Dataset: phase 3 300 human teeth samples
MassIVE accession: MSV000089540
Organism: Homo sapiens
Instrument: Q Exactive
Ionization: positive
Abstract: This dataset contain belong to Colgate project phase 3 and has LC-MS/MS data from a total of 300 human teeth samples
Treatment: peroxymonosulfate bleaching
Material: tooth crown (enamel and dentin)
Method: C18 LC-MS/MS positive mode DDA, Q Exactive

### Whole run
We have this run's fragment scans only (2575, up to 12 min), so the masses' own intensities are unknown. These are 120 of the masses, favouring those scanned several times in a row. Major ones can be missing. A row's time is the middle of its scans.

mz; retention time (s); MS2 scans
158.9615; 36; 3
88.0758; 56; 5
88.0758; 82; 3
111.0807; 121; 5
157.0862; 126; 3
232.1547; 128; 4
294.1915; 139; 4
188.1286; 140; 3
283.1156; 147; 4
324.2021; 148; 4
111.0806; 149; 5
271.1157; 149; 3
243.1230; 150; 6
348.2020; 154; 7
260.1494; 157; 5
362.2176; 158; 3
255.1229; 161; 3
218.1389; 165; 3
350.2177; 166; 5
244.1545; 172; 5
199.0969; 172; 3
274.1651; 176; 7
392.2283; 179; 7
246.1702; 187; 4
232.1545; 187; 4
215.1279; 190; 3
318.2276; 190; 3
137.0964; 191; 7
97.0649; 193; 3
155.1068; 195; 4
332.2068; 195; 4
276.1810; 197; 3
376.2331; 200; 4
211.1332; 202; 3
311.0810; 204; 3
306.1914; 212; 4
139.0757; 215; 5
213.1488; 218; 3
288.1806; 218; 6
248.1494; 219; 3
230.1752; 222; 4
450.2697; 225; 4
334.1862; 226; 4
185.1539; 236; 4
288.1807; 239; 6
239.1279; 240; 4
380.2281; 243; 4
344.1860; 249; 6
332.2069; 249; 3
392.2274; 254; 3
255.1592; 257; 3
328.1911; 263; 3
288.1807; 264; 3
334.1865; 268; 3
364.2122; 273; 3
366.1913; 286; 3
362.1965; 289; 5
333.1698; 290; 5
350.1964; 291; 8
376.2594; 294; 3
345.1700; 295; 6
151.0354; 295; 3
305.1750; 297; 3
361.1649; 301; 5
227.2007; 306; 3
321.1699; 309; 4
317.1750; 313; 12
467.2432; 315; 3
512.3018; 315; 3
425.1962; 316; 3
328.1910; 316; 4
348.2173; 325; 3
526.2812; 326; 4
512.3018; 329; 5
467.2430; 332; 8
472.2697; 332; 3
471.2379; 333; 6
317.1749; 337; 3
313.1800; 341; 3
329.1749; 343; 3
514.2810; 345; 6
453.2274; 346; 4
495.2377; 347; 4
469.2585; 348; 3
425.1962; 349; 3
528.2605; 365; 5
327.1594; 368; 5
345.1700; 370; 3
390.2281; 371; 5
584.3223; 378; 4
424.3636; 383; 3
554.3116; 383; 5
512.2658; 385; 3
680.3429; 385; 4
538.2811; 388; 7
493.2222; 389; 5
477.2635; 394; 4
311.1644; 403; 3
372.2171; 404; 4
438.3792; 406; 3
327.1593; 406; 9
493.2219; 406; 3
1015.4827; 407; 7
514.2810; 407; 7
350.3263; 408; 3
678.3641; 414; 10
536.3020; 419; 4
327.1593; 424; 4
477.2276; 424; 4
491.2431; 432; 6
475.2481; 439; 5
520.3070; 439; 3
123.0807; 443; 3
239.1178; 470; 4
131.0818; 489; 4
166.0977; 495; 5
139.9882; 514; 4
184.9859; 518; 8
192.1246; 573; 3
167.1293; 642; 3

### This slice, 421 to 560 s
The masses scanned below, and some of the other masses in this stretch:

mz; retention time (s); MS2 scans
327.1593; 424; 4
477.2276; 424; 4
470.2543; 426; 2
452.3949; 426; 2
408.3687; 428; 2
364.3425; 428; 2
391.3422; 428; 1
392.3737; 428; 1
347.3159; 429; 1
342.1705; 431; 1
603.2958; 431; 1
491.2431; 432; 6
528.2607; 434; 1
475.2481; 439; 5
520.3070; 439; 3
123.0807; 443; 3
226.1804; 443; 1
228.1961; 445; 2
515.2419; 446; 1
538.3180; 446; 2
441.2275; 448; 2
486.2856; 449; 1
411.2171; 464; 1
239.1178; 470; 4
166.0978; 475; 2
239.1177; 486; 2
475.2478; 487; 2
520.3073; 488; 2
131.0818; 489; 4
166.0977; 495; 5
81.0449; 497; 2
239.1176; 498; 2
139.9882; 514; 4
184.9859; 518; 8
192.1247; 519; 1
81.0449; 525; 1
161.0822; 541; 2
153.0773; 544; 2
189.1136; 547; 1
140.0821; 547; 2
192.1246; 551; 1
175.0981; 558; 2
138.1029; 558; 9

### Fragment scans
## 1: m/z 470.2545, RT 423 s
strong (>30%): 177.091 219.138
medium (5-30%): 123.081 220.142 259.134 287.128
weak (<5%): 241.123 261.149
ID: Ion C27H36NO6+, likely [M+NH4]+ of C27H32O6; structure open.
Assigned peaks:
m/z 287.128 C17H19O4+
m/z 261.149 C16H21O3+
m/z 259.134 C16H19O3+
m/z 241.123 C16H17O2+
m/z 219.138 C14H19O2+
m/z 177.091 C11H13O2+

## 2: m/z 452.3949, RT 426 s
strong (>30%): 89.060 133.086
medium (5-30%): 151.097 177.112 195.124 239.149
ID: Likely CCCCCCCCCCCCCCOCCOCCOCCOCCOCCO or a close isomer (C24H50O6, [M+NH4]+). Class: Organooxygen compounds.
Assigned peaks:
m/z 239.149 C10H23O6+
m/z 195.124 C8H19O5+
m/z 151.097 C6H15O4+

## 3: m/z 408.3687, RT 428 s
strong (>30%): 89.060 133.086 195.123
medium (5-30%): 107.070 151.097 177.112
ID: [M+NH4]+ of C22H46O5; a weak lead is 2-[2-[2-(2-tetradecoxyethoxy)ethoxy]ethoxy]ethanol, CCCCCCCCCCCCCCOCCOCCOCCOCCO or something close to it. Class: Organooxygen compounds.
Assigned peaks:
m/z 195.123 C8H19O5+
m/z 151.097 C6H15O4+
m/z 107.070 C4H11O3+

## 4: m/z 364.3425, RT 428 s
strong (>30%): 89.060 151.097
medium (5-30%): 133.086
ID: [M+NH4]+ of C20H42O4; a weak lead is 2-[2-(2-tetradecoxyethoxy)ethoxy]ethanol, CCCCCCCCCCCCCCOCCOCCOCCO or something close to it. Class: Organooxygen compounds.
Assigned peaks:
m/z 151.097 C6H15O4+

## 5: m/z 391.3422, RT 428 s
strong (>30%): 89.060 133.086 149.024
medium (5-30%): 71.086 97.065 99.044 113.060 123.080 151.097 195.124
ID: Elutes with scan 3, and the two masses fit one molecule, C22H46O5, as [M+NH4]+ there and [M+H]+ here. That would make the ion C22H47O5+.
Candidates for C22H46O5 [M+H]+, with the chance of each:
2-[2-[2-(2-tetradecoxyethoxy)ethoxy]ethoxy]ethanol, CCCCCCCCCCCCCCOCCOCCOCCOCCO 49%
none of these 51%
Assigned peaks:
m/z 195.124 C8H19O5+
m/z 151.097 C6H15O4+
m/z 113.060 C6H9O2+
m/z 99.044 C5H7O2+
m/z 97.065 C6H9O+
m/z 71.086 C5H11+

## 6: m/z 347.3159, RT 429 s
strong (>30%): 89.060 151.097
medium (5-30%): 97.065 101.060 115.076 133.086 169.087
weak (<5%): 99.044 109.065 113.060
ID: Elutes with scan 4, and the two masses fit one molecule, C20H42O4, as [M+NH4]+ there and [M+H]+ here. [M+H]+ of C20H42O4; a weak lead is 2-[2-(2-tetradecoxyethoxy)ethoxy]ethanol, CCCCCCCCCCCCCCOCCOCCOCCO or something close to it. Class: Organooxygen compounds.
Assigned peaks:
m/z 151.097 C6H15O4+
m/z 115.076 C6H11O2+
m/z 113.060 C6H9O2+
m/z 109.065 C7H9O+
m/z 101.060 C5H9O2+
m/z 99.044 C5H7O2+
m/z 97.065 C6H9O+

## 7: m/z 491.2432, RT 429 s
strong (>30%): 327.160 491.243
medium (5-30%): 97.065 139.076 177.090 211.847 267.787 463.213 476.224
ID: Formula candidates: C30H35O6+ 0.59. Assuming C30H35O6+: peaks explained: 463.213 C28H31O6+, 327.160 C20H23O4+, 177.090 C11H13O2+, 139.076 C8H11O2+, 97.065 C6H9O+. Mass differences fit C2H4 to 463.213.

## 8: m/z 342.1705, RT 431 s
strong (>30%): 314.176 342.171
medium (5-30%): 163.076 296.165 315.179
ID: Ion formula C20H24NO4+; adduct and structure open.
Assigned peaks:
m/z 342.171 C20H24NO4+ (precursor)
m/z 314.176 C19H24NO3+ (CO lost)
m/z 296.165 C19H22NO2+ (CH2O2 lost)
m/z 163.076 C10H11O2+

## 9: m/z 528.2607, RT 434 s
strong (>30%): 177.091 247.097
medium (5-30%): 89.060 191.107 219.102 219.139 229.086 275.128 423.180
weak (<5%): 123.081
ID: Formula candidates: C29H38NO8+ 0.58. Assuming C29H38NO8+: assigned product ions: 423.180 C25H27O6+, 275.128 C16H19O4+, 247.097 C14H15O4+, 229.086 C14H13O3+, 219.139 C14H19O2+, 219.102 C13H15O3+, 191.107 C12H15O2+, 177.091 C11H13O2+.

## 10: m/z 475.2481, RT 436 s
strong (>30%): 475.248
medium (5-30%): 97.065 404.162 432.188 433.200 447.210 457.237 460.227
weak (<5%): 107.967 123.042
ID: Mass differences fit H2O to 457.237. By mass alone: 97.065 C6H9O+.

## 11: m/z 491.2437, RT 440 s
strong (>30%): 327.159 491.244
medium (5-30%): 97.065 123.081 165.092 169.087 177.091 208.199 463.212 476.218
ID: Best ion formula, uncertain: C30H35O6+. A better scan would help confirm this.
Assigned peaks:
m/z 491.244 C30H35O6+ (precursor)
m/z 463.212 C28H31O6+ (C2H4 lost)
m/z 327.159 C20H23O4+
m/z 177.091 C11H13O2+
m/z 169.087 C9H13O3+
m/z 165.092 C10H13O2+
m/z 97.065 C6H9O+

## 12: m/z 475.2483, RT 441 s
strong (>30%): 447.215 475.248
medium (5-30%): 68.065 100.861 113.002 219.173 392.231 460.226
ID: Best ion formula, uncertain: C30H35O5+. This ion alone may not settle the call.

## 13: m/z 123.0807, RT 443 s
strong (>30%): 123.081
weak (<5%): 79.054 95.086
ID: Ion C8H11O+, likely [M+H]+ of C8H10O; structure open. A better scan would help confirm this.
Candidates for C8H10O [M+H]+, with the chance of each:
2-Phenylethanol, OCCc1ccccc1 13%
2,6-Xylenol, Cc1cccc(C)c1O 6%
2,3-dimethylphenol, Cc1cccc(O)c1C 3%
2,4-dimethylphenol, Cc1ccc(O)c(C)c1 3%
2-Ethylphenol, CCc1ccccc1O 3%
none of these 72%
Assigned peaks:
m/z 95.086 C7H11+ (CO lost)
m/z 79.054 C6H7+ (C2H4O lost)

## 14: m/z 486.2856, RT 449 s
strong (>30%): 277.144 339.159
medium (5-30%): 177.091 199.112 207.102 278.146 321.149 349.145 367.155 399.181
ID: Ion C28H40NO6+, likely [M+NH4]+ of C28H36O6; structure open.
Assigned peaks:
m/z 399.181 C23H27O6+ (C5H13N lost)
m/z 339.159 C21H23O4+
m/z 277.144 C16H21O4+
m/z 207.102 C12H15O3+
m/z 199.112 C14H15O+
m/z 177.091 C11H13O2+

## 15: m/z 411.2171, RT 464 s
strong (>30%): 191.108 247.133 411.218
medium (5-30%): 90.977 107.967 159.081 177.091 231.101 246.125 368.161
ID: Level 4: C25H31O5+.
Assigned peaks:
m/z 411.218 C25H31O5+ (precursor)
m/z 247.133 C15H19O3+
m/z 246.125 C15H18O3+•
m/z 231.101 C14H15O3+
m/z 191.108 C12H15O2+
m/z 177.091 C11H13O2+
m/z 159.081 C11H11O+

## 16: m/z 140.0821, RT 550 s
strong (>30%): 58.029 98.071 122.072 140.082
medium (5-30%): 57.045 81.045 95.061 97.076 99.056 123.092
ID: Ion formula C6H10N3O+; adduct and structure open.
Assigned peaks:
m/z 140.082 C6H10N3O+ (precursor)
m/z 122.072 C6H8N3+ (H2O lost)
m/z 99.056 C4H7N2O+ (C2H3N lost)
m/z 98.071 C4H8N3+ (C2H2O lost)
m/z 97.076 C5H9N2+ (HNCO lost)
m/z 95.061 C5H7N2+ (CH3NO lost)
m/z 81.045 C4H5N2+ (C2H5NO lost)
m/z 58.029 C2H4NO+ (C4H6N2 lost)
m/z 57.045 C2H5N2+ (C4H5NO lost)

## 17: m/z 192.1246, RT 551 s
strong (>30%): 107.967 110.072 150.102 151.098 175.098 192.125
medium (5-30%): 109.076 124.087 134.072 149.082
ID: Ion formula C9H14N5+; adduct and structure open.
Assigned peaks:
m/z 192.125 C9H14N5+ (precursor)
m/z 175.098 C9H11N4+ (NH3 lost)
m/z 151.098 C7H11N4+ (C2H3N lost)
m/z 150.102 C8H12N3+ (CH2N2 lost)
m/z 149.082 C7H9N4+ (C2H5N lost)
m/z 134.072 C7H8N3+ (C2H6N2 lost)
m/z 124.087 C6H10N3+ (C3H4N2 lost)
m/z 110.072 C5H8N3+ (C4H6N2 lost)
m/z 109.076 C6H9N2+ (C3H5N3 lost)

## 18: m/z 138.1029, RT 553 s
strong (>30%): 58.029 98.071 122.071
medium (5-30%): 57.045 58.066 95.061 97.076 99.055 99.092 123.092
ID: Ion formula C7H12N3+; adduct and structure open.
Assigned peaks:
m/z 122.071 C6H8N3+ (CH4 lost)
m/z 99.092 C5H11N2+ (C2HN lost)
m/z 98.071 C4H8N3+ (C3H4 lost)
m/z 97.076 C5H9N2+ (C2H3N lost)
m/z 95.061 C5H7N2+ (C2H5N lost)
m/z 58.066 C3H8N+ (C4H4N2 lost)
m/z 57.045 C2H5N2+ (C5H7N lost)

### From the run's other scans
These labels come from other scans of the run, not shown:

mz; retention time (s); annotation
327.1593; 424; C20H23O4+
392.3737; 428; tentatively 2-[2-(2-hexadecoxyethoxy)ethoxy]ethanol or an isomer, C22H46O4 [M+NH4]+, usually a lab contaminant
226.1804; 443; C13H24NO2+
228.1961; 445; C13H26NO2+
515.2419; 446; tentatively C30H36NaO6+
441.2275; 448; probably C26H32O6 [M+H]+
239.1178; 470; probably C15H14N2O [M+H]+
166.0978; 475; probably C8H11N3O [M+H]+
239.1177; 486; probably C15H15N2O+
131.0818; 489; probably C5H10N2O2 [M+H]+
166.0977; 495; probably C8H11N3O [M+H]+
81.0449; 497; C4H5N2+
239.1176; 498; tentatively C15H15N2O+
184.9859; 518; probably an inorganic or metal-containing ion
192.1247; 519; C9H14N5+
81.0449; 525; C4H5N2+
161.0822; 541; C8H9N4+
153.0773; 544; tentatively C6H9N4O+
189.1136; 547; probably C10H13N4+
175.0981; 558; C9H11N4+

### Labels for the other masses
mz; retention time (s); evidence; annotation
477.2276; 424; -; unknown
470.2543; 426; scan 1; probably C27H32O6 [M+NH4]+
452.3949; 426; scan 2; likely CCCCCCCCCCCCCCOCCOCCOCCOCCOCCO or an isomer, C24H50O6 [M+NH4]+, usually a lab contaminant
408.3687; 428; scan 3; tentatively 2-[2-[2-(2-tetradecoxyethoxy)ethoxy]ethoxy]ethanol or an isomer, C22H46O5 [M+NH4]+, usually a lab contaminant
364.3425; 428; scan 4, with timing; probably [M+NH4]+ of the molecule that gives 347.3159 (tentatively 2-[2-(2-tetradecoxyethoxy)ethoxy]ethanol or an isomer), usually a lab contaminant
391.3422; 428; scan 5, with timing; probably [M+H]+ of the molecule that gives 408.3687 (C22H46O5), usually a lab contaminant
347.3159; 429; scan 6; tentatively 2-[2-(2-tetradecoxyethoxy)ethoxy]ethanol or an isomer, C20H42O4 [M+H]+, usually a lab contaminant
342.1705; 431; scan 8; C20H24NO4+
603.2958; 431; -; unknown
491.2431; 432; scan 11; tentatively C30H35O6+
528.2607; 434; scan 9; unknown
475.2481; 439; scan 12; tentatively C30H35O5+
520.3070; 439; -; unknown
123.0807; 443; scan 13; probably C8H10O [M+H]+
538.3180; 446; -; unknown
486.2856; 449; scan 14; probably C28H36O6 [M+NH4]+
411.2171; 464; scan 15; C25H31O5+
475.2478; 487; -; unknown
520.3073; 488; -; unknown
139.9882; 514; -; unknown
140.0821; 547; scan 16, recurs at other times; C6H10N3O+ (perhaps background, or a peak's tail)
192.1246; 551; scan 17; C9H14N5+
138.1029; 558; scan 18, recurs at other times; C7H12N3+ (perhaps background, or a peak's tail)

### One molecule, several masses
- At 428 s, 2 masses probably come from one molecule, tentatively 2-[2-[2-(2-tetradecoxyethoxy)ethoxy]ethoxy]ethanol or an isomer (C22H46O5), usually a lab contaminant: 408.3687 [M+NH4]+ and 391.3422 [M+H]+.
- At 429 s, 2 masses probably come from one molecule, tentatively 2-[2-(2-tetradecoxyethoxy)ethoxy]ethanol or an isomer (C20H42O4), usually a lab contaminant: 347.3159 [M+H]+ and 364.3425 [M+NH4]+.